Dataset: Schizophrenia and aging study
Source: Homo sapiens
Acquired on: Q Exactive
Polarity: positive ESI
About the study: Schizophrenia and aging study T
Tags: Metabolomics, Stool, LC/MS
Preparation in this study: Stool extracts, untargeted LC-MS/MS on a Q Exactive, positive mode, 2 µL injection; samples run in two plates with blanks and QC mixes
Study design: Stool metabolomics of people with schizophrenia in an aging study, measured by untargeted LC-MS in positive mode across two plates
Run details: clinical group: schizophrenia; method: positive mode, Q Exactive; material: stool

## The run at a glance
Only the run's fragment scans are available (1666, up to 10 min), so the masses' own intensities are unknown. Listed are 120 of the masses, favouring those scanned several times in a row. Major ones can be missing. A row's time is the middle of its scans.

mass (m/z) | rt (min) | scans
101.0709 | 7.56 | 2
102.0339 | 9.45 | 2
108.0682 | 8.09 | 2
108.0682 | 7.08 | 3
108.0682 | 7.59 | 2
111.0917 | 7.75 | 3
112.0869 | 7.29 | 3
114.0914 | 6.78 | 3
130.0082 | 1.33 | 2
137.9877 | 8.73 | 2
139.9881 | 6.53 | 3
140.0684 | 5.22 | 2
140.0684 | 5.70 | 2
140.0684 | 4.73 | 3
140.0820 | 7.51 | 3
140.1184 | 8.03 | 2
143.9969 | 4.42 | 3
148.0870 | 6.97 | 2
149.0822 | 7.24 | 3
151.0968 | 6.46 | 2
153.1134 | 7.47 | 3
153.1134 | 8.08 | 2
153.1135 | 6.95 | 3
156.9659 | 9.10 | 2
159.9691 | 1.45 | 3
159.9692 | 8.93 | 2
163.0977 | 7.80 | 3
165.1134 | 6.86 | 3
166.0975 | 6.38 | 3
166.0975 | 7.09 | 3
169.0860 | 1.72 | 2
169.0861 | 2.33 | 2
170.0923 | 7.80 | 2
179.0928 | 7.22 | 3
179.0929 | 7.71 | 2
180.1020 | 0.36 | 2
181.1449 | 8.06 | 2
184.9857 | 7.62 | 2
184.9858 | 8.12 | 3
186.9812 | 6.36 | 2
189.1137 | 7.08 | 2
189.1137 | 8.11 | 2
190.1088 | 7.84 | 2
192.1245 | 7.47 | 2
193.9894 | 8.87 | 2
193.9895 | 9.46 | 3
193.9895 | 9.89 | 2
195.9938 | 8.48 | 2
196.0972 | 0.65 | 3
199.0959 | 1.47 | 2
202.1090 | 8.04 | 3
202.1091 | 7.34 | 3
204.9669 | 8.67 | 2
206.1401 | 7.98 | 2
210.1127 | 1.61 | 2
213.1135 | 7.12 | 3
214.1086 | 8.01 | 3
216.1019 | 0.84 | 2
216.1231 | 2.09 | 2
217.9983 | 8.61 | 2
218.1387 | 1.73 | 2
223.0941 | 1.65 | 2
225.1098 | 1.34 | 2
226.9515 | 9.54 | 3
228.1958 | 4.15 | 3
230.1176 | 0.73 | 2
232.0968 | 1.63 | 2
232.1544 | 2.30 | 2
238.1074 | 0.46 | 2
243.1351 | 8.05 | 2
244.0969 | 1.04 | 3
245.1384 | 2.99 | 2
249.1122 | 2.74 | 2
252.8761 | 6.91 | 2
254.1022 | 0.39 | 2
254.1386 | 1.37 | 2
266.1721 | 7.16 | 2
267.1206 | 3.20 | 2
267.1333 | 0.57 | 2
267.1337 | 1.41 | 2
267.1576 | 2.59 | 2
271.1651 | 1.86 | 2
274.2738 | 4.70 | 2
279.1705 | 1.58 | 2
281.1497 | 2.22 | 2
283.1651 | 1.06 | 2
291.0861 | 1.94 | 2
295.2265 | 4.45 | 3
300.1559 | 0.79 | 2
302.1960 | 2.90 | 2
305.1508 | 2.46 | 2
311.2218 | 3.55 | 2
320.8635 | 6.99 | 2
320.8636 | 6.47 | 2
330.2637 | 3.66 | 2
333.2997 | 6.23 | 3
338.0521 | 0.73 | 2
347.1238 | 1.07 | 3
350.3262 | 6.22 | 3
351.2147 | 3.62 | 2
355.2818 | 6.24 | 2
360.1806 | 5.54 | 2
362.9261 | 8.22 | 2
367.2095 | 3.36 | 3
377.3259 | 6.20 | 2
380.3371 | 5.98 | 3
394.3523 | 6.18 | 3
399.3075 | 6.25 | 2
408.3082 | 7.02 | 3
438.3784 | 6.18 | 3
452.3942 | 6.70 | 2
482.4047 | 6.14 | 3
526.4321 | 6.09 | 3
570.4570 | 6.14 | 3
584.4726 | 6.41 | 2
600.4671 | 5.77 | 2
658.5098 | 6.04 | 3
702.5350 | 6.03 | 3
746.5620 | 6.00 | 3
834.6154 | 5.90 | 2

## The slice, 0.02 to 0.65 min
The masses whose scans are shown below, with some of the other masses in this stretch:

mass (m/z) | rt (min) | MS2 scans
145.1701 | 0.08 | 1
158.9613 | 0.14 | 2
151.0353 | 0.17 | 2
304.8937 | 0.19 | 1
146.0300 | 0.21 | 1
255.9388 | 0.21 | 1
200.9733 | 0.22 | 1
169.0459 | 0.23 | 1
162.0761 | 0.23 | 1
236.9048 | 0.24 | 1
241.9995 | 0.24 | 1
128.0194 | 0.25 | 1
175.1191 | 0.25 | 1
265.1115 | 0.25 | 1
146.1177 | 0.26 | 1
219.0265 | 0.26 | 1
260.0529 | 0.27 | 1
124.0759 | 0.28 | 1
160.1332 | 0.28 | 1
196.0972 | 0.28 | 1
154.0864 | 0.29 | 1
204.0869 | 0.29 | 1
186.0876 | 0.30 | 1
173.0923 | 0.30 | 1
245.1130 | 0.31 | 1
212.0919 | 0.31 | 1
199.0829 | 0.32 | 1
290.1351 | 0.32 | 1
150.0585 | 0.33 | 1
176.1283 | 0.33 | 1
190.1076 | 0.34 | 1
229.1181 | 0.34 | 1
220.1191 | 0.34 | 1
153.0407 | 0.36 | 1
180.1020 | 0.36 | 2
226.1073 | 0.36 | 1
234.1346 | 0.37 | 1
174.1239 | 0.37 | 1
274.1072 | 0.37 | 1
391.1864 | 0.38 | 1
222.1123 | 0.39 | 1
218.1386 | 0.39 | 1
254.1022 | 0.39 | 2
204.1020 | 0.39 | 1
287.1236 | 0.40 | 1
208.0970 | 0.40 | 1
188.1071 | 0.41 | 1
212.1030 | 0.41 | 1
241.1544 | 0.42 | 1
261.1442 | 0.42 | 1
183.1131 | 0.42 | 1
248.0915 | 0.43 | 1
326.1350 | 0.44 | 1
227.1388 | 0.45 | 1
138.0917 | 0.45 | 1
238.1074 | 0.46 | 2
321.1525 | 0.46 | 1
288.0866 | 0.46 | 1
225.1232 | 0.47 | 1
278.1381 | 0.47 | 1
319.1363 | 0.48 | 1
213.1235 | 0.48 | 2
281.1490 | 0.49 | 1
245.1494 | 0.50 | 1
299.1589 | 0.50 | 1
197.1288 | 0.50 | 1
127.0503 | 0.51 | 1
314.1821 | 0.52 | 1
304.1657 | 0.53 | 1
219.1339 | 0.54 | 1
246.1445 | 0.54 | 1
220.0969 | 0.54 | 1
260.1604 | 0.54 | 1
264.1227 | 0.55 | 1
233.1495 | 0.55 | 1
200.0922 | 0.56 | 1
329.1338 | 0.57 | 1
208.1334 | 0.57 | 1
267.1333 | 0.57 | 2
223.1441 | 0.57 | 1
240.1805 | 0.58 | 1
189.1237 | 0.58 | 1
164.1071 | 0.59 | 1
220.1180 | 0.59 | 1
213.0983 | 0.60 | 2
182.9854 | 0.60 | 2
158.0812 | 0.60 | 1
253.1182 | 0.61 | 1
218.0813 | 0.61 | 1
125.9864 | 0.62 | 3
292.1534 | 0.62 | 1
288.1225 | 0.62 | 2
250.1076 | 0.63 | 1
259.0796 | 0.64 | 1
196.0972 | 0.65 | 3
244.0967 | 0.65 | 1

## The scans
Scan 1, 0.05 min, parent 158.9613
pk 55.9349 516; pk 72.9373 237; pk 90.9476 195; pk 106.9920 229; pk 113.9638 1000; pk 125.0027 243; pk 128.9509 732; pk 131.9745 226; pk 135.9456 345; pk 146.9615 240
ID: Reads as salt cluster ion.

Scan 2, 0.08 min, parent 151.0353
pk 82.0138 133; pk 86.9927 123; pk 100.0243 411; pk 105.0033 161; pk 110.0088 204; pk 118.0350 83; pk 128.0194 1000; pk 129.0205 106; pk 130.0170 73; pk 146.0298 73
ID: Likely magnesium adduct ion: MgC5H7N2O2+.

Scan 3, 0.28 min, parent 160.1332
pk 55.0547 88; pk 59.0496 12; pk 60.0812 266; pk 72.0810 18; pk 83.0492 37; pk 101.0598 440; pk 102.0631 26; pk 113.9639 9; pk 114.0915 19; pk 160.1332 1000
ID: Composition C8H18NO2+; not identified further.
Peak formulas, by exact mass: 160.1332 = C8H18NO2+ (precursor); 114.0915 = C6H12NO+; 101.0598 = C5H9O2+; 83.0492 = C5H7O+; 60.0812 = C3H10N+; 55.0547 = C4H7+

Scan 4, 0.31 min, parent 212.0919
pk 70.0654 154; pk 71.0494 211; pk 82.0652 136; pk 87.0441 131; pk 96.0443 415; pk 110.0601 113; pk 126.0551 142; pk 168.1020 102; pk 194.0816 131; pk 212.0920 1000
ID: Composition C10H14NO4+; not identified further.
Peak formulas, by exact mass: 212.0920 = C10H14NO4+ (precursor); 194.0816 = C10H12NO3+; 168.1020 = C9H14NO2+; 126.0551 = C6H8NO2+; 110.0601 = C6H8NO+; 96.0443 = C5H6NO+; 87.0441 = C4H7O2+; 82.0652 = C5H8N+; 71.0494 = C4H7O+; 70.0654 = C4H8N+

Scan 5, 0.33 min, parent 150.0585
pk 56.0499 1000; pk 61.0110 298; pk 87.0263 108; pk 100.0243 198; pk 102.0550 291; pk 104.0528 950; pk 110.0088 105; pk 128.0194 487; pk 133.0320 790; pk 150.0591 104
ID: Formula C5H11NO2S, ion [M+H]+. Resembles Methionine (CSCCC(N)C(=O)O) but not peak for peak; possibly an isomer. Compound class: Organic acids and derivatives > Carboxylic acids and derivatives.
Peak formulas, by exact mass: 150.0591 = C5H12NO2S+ (precursor); 133.0320 = C5H9O2S+; 104.0528 = C4H10NS+; 102.0550 = C4H8NO2+; 87.0263 = C4H7S+; 61.0110 = C2H5S+; 56.0499 = C3H6N+

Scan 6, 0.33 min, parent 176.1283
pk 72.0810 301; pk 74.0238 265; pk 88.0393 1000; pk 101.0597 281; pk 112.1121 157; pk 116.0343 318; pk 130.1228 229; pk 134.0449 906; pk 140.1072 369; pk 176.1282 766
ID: Ion C8H18NO3+, likely [M+H]+ of C8H17NO3; structure open.
Peak formulas, by exact mass: 176.1282 = C8H18NO3+ (precursor); 140.1072 = C8H14NO+; 130.1228 = C7H16NO+; 112.1121 = C7H14N+; 101.0597 = C5H9O2+; 88.0393 = C3H6NO2+; 74.0238 = C2H4NO2+; 72.0810 = C4H10N+

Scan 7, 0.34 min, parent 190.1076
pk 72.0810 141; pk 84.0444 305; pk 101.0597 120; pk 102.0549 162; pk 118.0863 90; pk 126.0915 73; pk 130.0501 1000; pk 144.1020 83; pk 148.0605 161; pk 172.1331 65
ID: Composition C8H16NO4+; not identified further. Class: Carboxylic acids and derivatives.
Peak formulas, by exact mass: 148.0605 = C5H10NO4+; 144.1020 = C7H14NO2+; 130.0501 = C5H8NO3+; 126.0915 = C7H12NO+; 118.0863 = C5H12NO2+; 102.0549 = C4H8NO2+; 101.0597 = C5H9O2+; 84.0444 = C4H6NO+; 72.0810 = C4H10N+

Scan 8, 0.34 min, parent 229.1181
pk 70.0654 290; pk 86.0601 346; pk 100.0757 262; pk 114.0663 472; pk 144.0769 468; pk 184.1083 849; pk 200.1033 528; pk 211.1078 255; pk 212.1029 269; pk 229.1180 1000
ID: Best ion formula, uncertain: C10H17N2O4+.
Peak formulas, by exact mass: 229.1180 = C10H17N2O4+ (precursor); 211.1078 = C10H15N2O3+; 100.0757 = C5H10NO+; 86.0601 = C4H8NO+; 70.0654 = C4H8N+

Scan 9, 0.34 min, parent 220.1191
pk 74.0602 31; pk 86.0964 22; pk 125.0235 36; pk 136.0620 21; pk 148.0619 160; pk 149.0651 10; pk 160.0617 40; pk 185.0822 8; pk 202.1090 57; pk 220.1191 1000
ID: Likely Zeatin, CC(=CCNc1nc[nH]c2ncnc1-2)CO (C10H13N5O, [M+H]+). Class: Imidazopyrimidines.
Structure candidates for C10H13N5O [M+H]+, most likely first: Zeatin, CC(=CCNc1nc[nH]c2ncnc1-2)CO, p=89%; not listed, p=11%
Peak formulas, by exact mass: 220.1191 = C10H14N5O+ (precursor); 202.1090 = C10H12N5+; 185.0822 = C10H9N4+; 160.0617 = C7H6N5+; 148.0619 = C6H6N5+; 136.0620 = C5H6N5+ protonated adenine; 74.0602 = C3H8NO+

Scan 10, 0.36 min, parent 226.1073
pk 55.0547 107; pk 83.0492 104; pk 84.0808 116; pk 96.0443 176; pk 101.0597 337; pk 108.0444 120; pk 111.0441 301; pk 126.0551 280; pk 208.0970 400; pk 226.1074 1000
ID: Ion C11H16NO4+, likely [M+H]+ of C11H15NO4; structure open.
Peak formulas, by exact mass: 226.1074 = C11H16NO4+ (precursor); 208.0970 = C11H14NO3+; 126.0551 = C6H8NO2+; 111.0441 = C6H7O2+; 108.0444 = C6H6NO+; 101.0597 = C5H9O2+; 96.0443 = C5H6NO+; 84.0808 = C5H10N+; 83.0492 = C5H7O+; 55.0547 = C4H7+

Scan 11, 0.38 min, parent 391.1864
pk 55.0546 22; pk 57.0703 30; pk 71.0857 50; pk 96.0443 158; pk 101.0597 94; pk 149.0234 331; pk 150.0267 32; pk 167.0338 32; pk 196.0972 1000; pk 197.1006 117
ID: Best ion formula, uncertain: C20H27N2O6+.
Peak formulas, by exact mass: 196.0972 = C10H14NO3+; 149.0234 = C8H5O3+; 101.0597 = C5H9O2+; 96.0443 = C5H6NO+; 71.0857 = C5H11+

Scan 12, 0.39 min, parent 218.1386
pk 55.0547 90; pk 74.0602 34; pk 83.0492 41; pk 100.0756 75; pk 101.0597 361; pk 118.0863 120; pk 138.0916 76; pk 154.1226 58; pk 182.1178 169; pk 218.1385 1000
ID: Composition C10H20NO4+; not identified further.
Peak formulas, by exact mass: 218.1385 = C10H20NO4+ (precursor); 182.1178 = C10H16NO2+; 154.1226 = C9H16NO+; 138.0916 = C8H12NO+; 118.0863 = C5H12NO2+; 101.0597 = C5H9O2+; 100.0756 = C5H10NO+; 83.0492 = C5H7O+; 74.0602 = C3H8NO+; 55.0547 = C4H7+

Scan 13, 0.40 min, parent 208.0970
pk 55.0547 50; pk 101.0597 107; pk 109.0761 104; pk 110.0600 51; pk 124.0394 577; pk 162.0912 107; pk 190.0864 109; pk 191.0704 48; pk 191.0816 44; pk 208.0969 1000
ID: Composition C11H14NO3+; not identified further.
Peak formulas, by exact mass: 208.0969 = C11H14NO3+ (precursor); 191.0704 = C11H11O3+; 190.0864 = C11H12NO2+; 162.0912 = C10H12NO+; 124.0394 = C6H6NO2+; 110.0600 = C6H8NO+; 101.0597 = C5H9O2+; 55.0547 = C4H7+

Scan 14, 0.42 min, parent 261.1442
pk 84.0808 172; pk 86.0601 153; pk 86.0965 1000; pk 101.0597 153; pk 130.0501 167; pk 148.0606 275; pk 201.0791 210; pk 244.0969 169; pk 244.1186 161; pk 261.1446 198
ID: Ion C11H21N2O5+, likely [M+H]+ of C11H20N2O5; structure open. Class: Carboxylic acids and derivatives.
Structure candidates for C11H20N2O5 [M+H]+, most likely first: Leu-Glu, CC(C)CC(N)C(=O)NC(CCC(=O)O)C(=O)O, p=8%; Isoleucylglutamate, CCC(C)C(N)C(=O)NC(CCC(=O)O)C(=O)O, p=4%; not listed, p=88%
Peak formulas, by exact mass: 261.1446 = C11H21N2O5+ (precursor); 244.1186 = C11H18NO5+; 148.0606 = C5H10NO4+; 130.0501 = C5H8NO3+; 101.0597 = C5H9O2+; 86.0965 = C5H12N+; 86.0601 = C4H8NO+; 84.0808 = C5H10N+

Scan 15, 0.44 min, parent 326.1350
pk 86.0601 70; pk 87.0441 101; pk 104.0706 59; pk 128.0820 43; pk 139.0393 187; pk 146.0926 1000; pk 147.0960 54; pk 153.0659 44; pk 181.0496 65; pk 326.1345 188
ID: Candidate ion formulas, none certain: C14H20N3O6+ 0.57. The first would be C14H19N3O6 as [M+H]+. Assuming C14H20N3O6+: fragment formulas: 181.0496 C9H9O4+, 153.0659 C7H9N2O2+, 146.0926 C5H12N3O2+, 139.0393 C7H7O3+, 128.0820 C5H10N3O+, 104.0706 C4H10NO2+, 87.0441 C4H7O2+, 86.0601 C4H8NO+.

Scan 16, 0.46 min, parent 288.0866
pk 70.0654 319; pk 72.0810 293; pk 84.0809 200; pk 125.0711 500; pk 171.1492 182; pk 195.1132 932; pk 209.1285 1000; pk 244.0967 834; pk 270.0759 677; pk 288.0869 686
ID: Best ion formula, uncertain: C15H14NO5+.

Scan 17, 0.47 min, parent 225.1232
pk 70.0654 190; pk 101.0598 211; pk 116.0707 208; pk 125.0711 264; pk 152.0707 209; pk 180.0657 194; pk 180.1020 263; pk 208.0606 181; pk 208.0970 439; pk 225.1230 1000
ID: Composition C11H17N2O3+; not identified further.
Peak formulas, by exact mass: 225.1230 = C11H17N2O3+ (precursor); 208.0970 = C11H14NO3+; 180.1020 = C10H14NO2+; 180.0657 = C9H10NO3+; 152.0707 = C8H10NO2+; 125.0711 = C6H9N2O+; 116.0707 = C5H10NO2+; 101.0598 = C5H9O2+; 70.0654 = C4H8N+

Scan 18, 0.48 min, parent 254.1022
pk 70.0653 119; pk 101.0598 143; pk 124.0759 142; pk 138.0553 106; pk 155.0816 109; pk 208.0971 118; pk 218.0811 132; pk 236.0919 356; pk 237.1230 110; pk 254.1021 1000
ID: Ion C12H16NO5+, likely [M+H]+ of C12H15NO5; structure open.
Peak formulas, by exact mass: 254.1021 = C12H16NO5+ (precursor); 236.0919 = C12H14NO4+; 218.0811 = C12H12NO3+; 208.0971 = C11H14NO3+; 138.0553 = C7H8NO2+; 124.0759 = C7H10NO+; 101.0598 = C5H9O2+; 70.0653 = C4H8N+

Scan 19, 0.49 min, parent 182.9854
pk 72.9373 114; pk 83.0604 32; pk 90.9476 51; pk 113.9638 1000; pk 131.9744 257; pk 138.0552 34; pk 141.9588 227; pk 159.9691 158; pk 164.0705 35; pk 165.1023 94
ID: Reads as inorganic or metal-containing ion.

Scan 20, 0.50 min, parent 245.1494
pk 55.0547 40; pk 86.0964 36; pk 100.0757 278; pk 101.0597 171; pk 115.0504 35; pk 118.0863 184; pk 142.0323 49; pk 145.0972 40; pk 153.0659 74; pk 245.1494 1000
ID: Composition C11H21N2O4+; not identified further. Class: Carboxylic acids and derivatives.
Peak formulas, by exact mass: 245.1494 = C11H21N2O4+ (precursor); 145.0972 = C6H13N2O2+; 118.0863 = C5H12NO2+; 115.0504 = C4H7N2O2+; 101.0597 = C5H9O2+; 100.0757 = C5H10NO+; 86.0964 = C5H12N+; 55.0547 = C4H7+

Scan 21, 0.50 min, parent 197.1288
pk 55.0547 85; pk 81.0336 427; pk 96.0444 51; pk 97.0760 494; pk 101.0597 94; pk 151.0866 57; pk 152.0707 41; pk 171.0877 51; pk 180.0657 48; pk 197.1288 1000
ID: Best ion formula, uncertain: C10H17N2O2+.
Peak formulas, by exact mass: 197.1288 = C10H17N2O2+ (precursor); 152.0707 = C8H10NO2+; 151.0866 = C8H11N2O+; 101.0597 = C5H9O2+; 97.0760 = C5H9N2+; 96.0444 = C5H6NO+; 81.0336 = C5H5O+; 55.0547 = C4H7+

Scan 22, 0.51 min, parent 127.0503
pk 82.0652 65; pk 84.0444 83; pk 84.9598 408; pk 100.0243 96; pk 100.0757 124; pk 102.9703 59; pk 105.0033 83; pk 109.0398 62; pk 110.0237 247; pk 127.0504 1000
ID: Likely Thymine, Cc1cnc(O)nc1O (C5H6N2O2, [M+H]+).

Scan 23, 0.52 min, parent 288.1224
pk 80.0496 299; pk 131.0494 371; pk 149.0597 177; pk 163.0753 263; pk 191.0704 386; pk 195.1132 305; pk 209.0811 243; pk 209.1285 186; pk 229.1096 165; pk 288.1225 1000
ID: Best ion formula, uncertain: C16H18NO4+.
Structure candidates for C16H17NO4 [M+H]+, most likely first: COc1ccc(C=CC(=O)N2CCC=CC2=O)cc1OC, p=8%; COc1cc(C=CC(=O)N2CCC=CC2=O)cc(C)c1O, p=4%; not listed, p=88%
Peak formulas, by exact mass: 288.1225 = C16H18NO4+ (precursor); 229.1096 = C14H15NO2+•; 209.0811 = C11H13O4+; 191.0704 = C11H11O3+; 163.0753 = C10H11O2+; 149.0597 = C9H9O2+; 131.0494 = C9H7O+; 80.0496 = C5H6N+

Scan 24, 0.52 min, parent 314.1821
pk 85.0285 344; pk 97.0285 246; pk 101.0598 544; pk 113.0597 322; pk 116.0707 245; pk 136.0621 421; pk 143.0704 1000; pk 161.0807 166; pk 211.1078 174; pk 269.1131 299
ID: Best ion formula, uncertain: C12H28NO8+.
Peak formulas, by exact mass: 161.0807 = C7H13O4+; 143.0704 = C7H11O3+; 113.0597 = C6H9O2+; 101.0598 = C5H9O2+; 97.0285 = C5H5O2+; 85.0285 = C4H5O2+

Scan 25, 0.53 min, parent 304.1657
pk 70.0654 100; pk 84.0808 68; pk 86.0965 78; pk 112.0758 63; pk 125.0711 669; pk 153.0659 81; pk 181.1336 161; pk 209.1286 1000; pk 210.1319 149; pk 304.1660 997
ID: Best ion formula, uncertain: C16H22N3O3+.
Peak formulas, by exact mass: 304.1660 = C16H22N3O3+ (precursor); 209.1286 = C11H17N2O2+; 181.1336 = C10H17N2O+; 153.0659 = C7H9N2O2+; 125.0711 = C6H9N2O+; 112.0758 = C6H10NO+; 86.0965 = C5H12N+; 84.0808 = C5H10N+; 70.0654 = C4H8N+

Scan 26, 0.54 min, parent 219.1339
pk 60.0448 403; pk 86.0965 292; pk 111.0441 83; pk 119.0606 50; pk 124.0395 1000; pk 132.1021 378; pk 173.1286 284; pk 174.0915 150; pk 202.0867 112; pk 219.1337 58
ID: Ion C9H19N2O4+, likely [M+H]+ of C9H18N2O4; structure open. Class: Carboxylic acids and derivatives.
Structure candidates for C9H18N2O4 [M+H]+, most likely first: Serylleucine, CC(C)CC(NC(=O)C(N)CO)C(=O)O, p=35%; Ser-Ile, CCC(C)C(NC(=O)C(N)CO)C(=O)O, p=24%; not listed, p=41%
Peak formulas, by exact mass: 219.1337 = C9H19N2O4+ (precursor); 173.1286 = C8H17N2O2+; 132.1021 = C6H14NO2+; 124.0395 = C6H6NO2+; 119.0606 = C7H7N2+; 111.0441 = C6H7O2+; 86.0965 = C5H12N+; 60.0448 = C2H6NO+

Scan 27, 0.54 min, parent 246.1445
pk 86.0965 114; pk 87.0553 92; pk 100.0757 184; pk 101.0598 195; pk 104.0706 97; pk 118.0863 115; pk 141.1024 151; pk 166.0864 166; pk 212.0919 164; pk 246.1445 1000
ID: Ion C10H20N3O4+, likely [M+H]+ of C10H19N3O4; structure open. Class: Carboxylic acids and derivatives.
Structure candidates for C10H19N3O4 [M+H]+, most likely first: Asparaginyl-Isoleucine, CCC(C)C(NC(=O)C(N)CC(N)=O)C(=O)O, p=6%; Asn-Leu, CC(C)CC(NC(=O)C(N)CC(N)=O)C(=O)O, p=5%; not listed, p=89%
Peak formulas, by exact mass: 246.1445 = C10H20N3O4+ (precursor); 166.0864 = C9H12NO2+; 141.1024 = C7H13N2O+; 118.0863 = C5H12NO2+; 104.0706 = C4H10NO2+; 101.0598 = C5H9O2+; 100.0757 = C5H10NO+; 87.0553 = C3H7N2O+; 86.0965 = C5H12N+

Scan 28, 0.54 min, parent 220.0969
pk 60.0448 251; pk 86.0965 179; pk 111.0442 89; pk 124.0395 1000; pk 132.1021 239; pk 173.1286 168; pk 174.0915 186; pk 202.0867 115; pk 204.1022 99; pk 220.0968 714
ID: Composition C12H14NO3+; not identified further.
Peak formulas, by exact mass: 220.0968 = C12H14NO3+ (precursor); 202.0867 = C12H12NO2+; 174.0915 = C11H12NO+; 124.0395 = C6H6NO2+; 111.0442 = C6H7O2+; 60.0448 = C2H6NO+

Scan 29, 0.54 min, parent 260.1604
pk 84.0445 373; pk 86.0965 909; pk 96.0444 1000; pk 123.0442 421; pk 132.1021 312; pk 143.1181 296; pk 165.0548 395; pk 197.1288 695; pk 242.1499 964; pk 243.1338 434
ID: Ion C11H22N3O4+, likely [M+H]+ of C11H21N3O4; structure open. Class: Carboxylic acids and derivatives.
Structure candidates for C11H21N3O4 [M+H]+, most likely first: Gln-Ile, CCC(C)C(NC(=O)C(N)CCC(N)=O)C(=O)O, p=7%; Gln-Leu, CC(C)CC(NC(=O)C(N)CCC(N)=O)C(=O)O, p=6%; not listed, p=87%
Peak formulas, by exact mass: 243.1338 = C11H19N2O4+; 242.1499 = C11H20N3O3+; 197.1288 = C10H17N2O2+; 143.1181 = C7H15N2O+; 132.1021 = C6H14NO2+; 123.0442 = C7H7O2+; 96.0444 = C5H6NO+; 86.0965 = C5H12N+; 84.0445 = C4H6NO+

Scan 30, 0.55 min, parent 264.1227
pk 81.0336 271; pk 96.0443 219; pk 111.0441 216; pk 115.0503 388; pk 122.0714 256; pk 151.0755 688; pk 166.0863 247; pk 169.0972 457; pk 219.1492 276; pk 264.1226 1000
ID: Best ion formula, uncertain: C14H18NO4+. This spectrum alone may not be enough to confirm it.

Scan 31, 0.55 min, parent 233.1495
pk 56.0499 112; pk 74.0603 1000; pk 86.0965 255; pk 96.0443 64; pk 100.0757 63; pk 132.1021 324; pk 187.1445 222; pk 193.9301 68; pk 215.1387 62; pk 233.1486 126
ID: Ion C10H21N2O4+, likely [M+H]+ of C10H20N2O4; structure open. Class: Carboxylic acids and derivatives.
Peak formulas, by exact mass: 233.1486 = C10H21N2O4+ (precursor); 215.1387 = C10H19N2O3+; 187.1445 = C9H19N2O2+; 132.1021 = C6H14NO2+; 100.0757 = C5H10NO+; 96.0443 = C5H6NO+; 86.0965 = C5H12N+; 74.0603 = C3H8NO+; 56.0499 = C3H6N+

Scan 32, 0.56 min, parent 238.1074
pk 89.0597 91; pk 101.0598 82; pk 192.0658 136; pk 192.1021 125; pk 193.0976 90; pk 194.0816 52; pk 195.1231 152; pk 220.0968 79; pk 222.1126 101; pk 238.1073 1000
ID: Ion C12H16NO4+, likely [M+H]+ of C12H15NO4; structure open.
Peak formulas, by exact mass: 238.1073 = C12H16NO4+ (precursor); 220.0968 = C12H14NO3+; 194.0816 = C10H12NO3+; 192.1021 = C11H14NO2+; 192.0658 = C10H10NO3+; 101.0598 = C5H9O2+; 89.0597 = C4H9O2+

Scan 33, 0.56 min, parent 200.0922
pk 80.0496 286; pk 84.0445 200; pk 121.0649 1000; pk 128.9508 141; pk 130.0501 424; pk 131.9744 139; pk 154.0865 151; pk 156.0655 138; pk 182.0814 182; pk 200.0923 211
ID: Composition C9H14NO4+; not identified further.
Peak formulas, by exact mass: 200.0923 = C9H14NO4+ (precursor); 182.0814 = C9H12NO3+; 156.0655 = C7H10NO3+; 154.0865 = C8H12NO2+; 130.0501 = C5H8NO3+; 121.0649 = C8H9O+; 84.0445 = C4H6NO+; 80.0496 = C5H6N+

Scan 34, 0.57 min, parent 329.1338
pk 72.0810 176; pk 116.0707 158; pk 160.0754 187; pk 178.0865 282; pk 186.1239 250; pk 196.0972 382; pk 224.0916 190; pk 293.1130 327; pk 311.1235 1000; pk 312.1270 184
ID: Ion C14H21N2O7+, likely [M+H]+ of C14H20N2O7; structure open.
Peak formulas, by exact mass: 311.1235 = C14H19N2O6+; 293.1130 = C14H17N2O5+; 224.0916 = C11H14NO4+; 196.0972 = C10H14NO3+; 178.0865 = C10H12NO2+; 160.0754 = C10H10NO+; 116.0707 = C5H10NO2+; 72.0810 = C4H10N+

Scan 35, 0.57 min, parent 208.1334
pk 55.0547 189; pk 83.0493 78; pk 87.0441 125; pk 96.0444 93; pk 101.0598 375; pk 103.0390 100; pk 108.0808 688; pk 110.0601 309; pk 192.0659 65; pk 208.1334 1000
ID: Composition C12H18NO2+; not identified further.
Peak formulas, by exact mass: 208.1334 = C12H18NO2+ (precursor); 110.0601 = C6H8NO+; 108.0808 = C7H10N+; 101.0598 = C5H9O2+; 96.0444 = C5H6NO+; 87.0441 = C4H7O2+; 83.0493 = C5H7O+; 55.0547 = C4H7+

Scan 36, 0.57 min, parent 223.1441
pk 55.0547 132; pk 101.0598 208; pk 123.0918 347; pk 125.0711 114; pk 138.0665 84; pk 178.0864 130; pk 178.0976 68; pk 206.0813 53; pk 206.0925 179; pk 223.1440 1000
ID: Best ion formula, uncertain: C12H19N2O2+.
Peak formulas, by exact mass: 223.1440 = C12H19N2O2+ (precursor); 178.0864 = C10H12NO2+; 125.0711 = C6H9N2O+; 123.0918 = C7H11N2+; 101.0598 = C5H9O2+; 55.0547 = C4H7+

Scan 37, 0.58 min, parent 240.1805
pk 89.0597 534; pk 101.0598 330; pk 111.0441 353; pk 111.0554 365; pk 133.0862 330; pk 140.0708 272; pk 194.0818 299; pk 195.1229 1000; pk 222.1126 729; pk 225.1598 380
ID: Composition C10H26NO5+; not identified further. A better scan would help confirm this.

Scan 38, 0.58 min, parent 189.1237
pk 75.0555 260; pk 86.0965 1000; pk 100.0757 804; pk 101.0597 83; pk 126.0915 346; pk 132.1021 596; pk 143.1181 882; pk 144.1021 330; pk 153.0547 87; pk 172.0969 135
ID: Composition C8H17N2O3+; not identified further. Class: Carboxylic acids and derivatives.
Peak formulas, by exact mass: 172.0969 = C8H14NO3+; 144.1021 = C7H14NO2+; 143.1181 = C7H15N2O+; 132.1021 = C6H14NO2+; 126.0915 = C7H12NO+; 101.0597 = C5H9O2+; 100.0757 = C5H10NO+; 86.0965 = C5H12N+; 75.0555 = C2H7N2O+

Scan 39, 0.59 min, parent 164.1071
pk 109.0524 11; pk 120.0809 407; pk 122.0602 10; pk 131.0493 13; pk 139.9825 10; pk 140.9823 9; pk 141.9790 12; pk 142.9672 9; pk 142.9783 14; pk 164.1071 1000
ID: Composition C10H14NO+; not identified further.
Structure candidates for C10H15NO2 [M+H-H2O]+, most likely first: N-Phenyldiethanolamine, OCCN(CCO)c1ccccc1, p=18%; not listed, p=82%
Peak formulas, by exact mass: 164.1071 = C10H14NO+ (precursor); 120.0809 = C8H10N+

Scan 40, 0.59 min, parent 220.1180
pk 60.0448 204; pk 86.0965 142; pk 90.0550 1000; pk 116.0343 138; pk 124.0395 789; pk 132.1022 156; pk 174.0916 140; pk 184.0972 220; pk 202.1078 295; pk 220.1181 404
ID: Likely pantothenic acid, CC(C)(CO)C(O)C(=O)NCCC(=O)O (C9H17NO5, [M+H]+).
Structure candidates for C9H17NO5 [M+H]+, most likely first: pantothenic acid, CC(C)(CO)C(O)C(=O)NCCC(=O)O, p=78%; CC(C)(CO)C(O)C(=O)OCCC(N)=O, p=6%; not listed, p=16%
Peak formulas, by exact mass: 220.1181 = C9H18NO5+ (precursor); 202.1078 = C9H16NO4+; 184.0972 = C9H14NO3+; 132.1022 = C6H14NO2+; 124.0395 = C6H6NO2+; 116.0343 = C4H6NO3+; 90.0550 = C3H8NO2+; 86.0965 = C5H12N+; 60.0448 = C2H6NO+

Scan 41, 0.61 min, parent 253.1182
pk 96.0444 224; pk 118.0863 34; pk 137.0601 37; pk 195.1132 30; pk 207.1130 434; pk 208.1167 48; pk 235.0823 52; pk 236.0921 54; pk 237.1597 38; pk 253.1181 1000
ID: Composition C12H17N2O4+; not identified further.
Peak formulas, by exact mass: 253.1181 = C12H17N2O4+ (precursor); 236.0921 = C12H14NO4+; 207.1130 = C11H15N2O2+; 195.1132 = C10H15N2O2+; 137.0601 = C8H9O2+; 118.0863 = C5H12NO2+; 96.0444 = C5H6NO+

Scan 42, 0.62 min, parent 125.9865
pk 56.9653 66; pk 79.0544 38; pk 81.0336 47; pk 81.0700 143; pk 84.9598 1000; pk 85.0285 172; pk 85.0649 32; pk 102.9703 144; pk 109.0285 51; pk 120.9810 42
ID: Likely calcium adduct ion: CaC3H4NO2+.

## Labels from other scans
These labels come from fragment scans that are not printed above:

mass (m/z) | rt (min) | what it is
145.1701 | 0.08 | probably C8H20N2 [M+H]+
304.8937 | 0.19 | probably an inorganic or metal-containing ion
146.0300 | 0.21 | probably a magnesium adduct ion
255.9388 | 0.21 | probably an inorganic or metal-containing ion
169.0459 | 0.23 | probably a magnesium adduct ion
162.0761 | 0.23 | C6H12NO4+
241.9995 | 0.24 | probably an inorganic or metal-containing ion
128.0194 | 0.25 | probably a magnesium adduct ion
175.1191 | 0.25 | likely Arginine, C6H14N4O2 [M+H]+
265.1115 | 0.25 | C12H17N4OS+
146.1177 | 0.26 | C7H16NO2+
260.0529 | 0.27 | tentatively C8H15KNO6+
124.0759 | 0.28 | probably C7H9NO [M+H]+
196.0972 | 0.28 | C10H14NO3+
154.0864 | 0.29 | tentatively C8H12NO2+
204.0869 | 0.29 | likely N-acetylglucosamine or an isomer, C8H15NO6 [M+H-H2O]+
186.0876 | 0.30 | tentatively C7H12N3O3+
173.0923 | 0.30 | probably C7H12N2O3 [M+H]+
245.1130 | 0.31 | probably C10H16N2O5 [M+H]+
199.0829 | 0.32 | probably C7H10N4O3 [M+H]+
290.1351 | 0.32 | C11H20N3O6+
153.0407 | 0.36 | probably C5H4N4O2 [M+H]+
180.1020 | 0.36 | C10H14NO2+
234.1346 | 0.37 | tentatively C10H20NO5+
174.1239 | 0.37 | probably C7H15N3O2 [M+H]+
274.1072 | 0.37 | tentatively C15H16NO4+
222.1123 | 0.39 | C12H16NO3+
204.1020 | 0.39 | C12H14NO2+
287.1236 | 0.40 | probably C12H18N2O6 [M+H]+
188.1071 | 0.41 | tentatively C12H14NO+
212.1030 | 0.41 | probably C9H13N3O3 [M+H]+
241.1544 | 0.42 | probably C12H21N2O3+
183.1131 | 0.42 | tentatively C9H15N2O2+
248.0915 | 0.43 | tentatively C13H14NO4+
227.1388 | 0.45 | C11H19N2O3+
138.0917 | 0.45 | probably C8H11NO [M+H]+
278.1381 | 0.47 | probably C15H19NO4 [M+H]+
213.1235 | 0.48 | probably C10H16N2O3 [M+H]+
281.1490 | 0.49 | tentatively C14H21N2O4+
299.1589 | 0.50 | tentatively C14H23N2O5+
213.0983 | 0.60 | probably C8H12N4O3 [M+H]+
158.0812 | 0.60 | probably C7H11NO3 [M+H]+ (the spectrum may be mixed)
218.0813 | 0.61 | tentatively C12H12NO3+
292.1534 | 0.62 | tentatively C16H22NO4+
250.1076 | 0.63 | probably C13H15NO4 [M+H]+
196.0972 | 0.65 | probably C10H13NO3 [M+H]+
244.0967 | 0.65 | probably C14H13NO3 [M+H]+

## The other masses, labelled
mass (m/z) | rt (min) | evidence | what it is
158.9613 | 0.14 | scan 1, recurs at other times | probably a salt cluster ion (perhaps background, or a peak's tail)
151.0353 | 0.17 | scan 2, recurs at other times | probably a magnesium adduct ion (perhaps background, or a peak's tail)
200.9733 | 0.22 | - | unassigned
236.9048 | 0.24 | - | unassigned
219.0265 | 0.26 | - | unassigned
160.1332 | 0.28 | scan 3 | C8H18NO2+
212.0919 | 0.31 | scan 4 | C10H14NO4+
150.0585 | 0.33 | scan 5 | tentatively Methionine or an isomer, C5H11NO2S [M+H]+
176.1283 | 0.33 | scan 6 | probably C8H17NO3 [M+H]+
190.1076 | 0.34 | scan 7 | C8H16NO4+
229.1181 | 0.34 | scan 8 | tentatively C10H17N2O4+
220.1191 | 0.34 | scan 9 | likely Zeatin, C10H13N5O [M+H]+
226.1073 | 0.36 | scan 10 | probably C11H15NO4 [M+H]+
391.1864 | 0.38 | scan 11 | tentatively C20H27N2O6+
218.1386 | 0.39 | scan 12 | C10H20NO4+
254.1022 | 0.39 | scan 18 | probably C12H15NO5 [M+H]+
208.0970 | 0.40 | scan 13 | C11H14NO3+
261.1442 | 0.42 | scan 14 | probably C11H20N2O5 [M+H]+
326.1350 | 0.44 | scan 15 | unassigned
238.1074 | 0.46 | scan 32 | probably C12H15NO4 [M+H]+
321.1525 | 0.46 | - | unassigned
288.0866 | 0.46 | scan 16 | tentatively C15H14NO5+
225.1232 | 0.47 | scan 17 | C11H17N2O3+
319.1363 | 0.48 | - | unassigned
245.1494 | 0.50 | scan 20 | C11H21N2O4+
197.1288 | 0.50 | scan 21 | tentatively C10H17N2O2+
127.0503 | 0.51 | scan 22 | likely Thymine, C5H6N2O2 [M+H]+
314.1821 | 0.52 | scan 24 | tentatively C12H28NO8+
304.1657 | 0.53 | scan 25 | tentatively C16H22N3O3+
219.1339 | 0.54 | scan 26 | probably C9H18N2O4 [M+H]+
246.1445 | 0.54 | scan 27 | probably C10H19N3O4 [M+H]+
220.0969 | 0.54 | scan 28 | C12H14NO3+
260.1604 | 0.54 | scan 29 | probably C11H21N3O4 [M+H]+
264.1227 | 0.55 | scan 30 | tentatively C14H18NO4+
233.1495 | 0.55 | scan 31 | probably C10H20N2O4 [M+H]+
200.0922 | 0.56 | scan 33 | C9H14NO4+
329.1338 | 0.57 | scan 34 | probably C14H20N2O7 [M+H]+
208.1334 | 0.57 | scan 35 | C12H18NO2+
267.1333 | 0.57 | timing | probably [M+NH4]+ of the molecule that gives 250.1076 (C13H15NO4)
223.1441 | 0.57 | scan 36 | tentatively C12H19N2O2+
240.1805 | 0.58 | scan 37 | probably C10H26NO5+
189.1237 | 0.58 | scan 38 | C8H17N2O3+
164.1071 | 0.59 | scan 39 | C10H14NO+
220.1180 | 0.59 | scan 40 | likely pantothenic acid, C9H17NO5 [M+H]+
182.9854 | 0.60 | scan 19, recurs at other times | probably an inorganic or metal-containing ion (perhaps background, or a peak's tail)
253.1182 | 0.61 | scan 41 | C12H17N2O4+
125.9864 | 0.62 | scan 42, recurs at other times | probably a calcium adduct ion (perhaps background, or a peak's tail)
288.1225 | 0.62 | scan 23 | tentatively C16H18NO4+
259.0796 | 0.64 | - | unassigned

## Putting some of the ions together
- At 0.63 min, 2 masses probably come from one molecule, C13H15NO4: 250.1076 [M+H]+ and 267.1333 [M+NH4]+.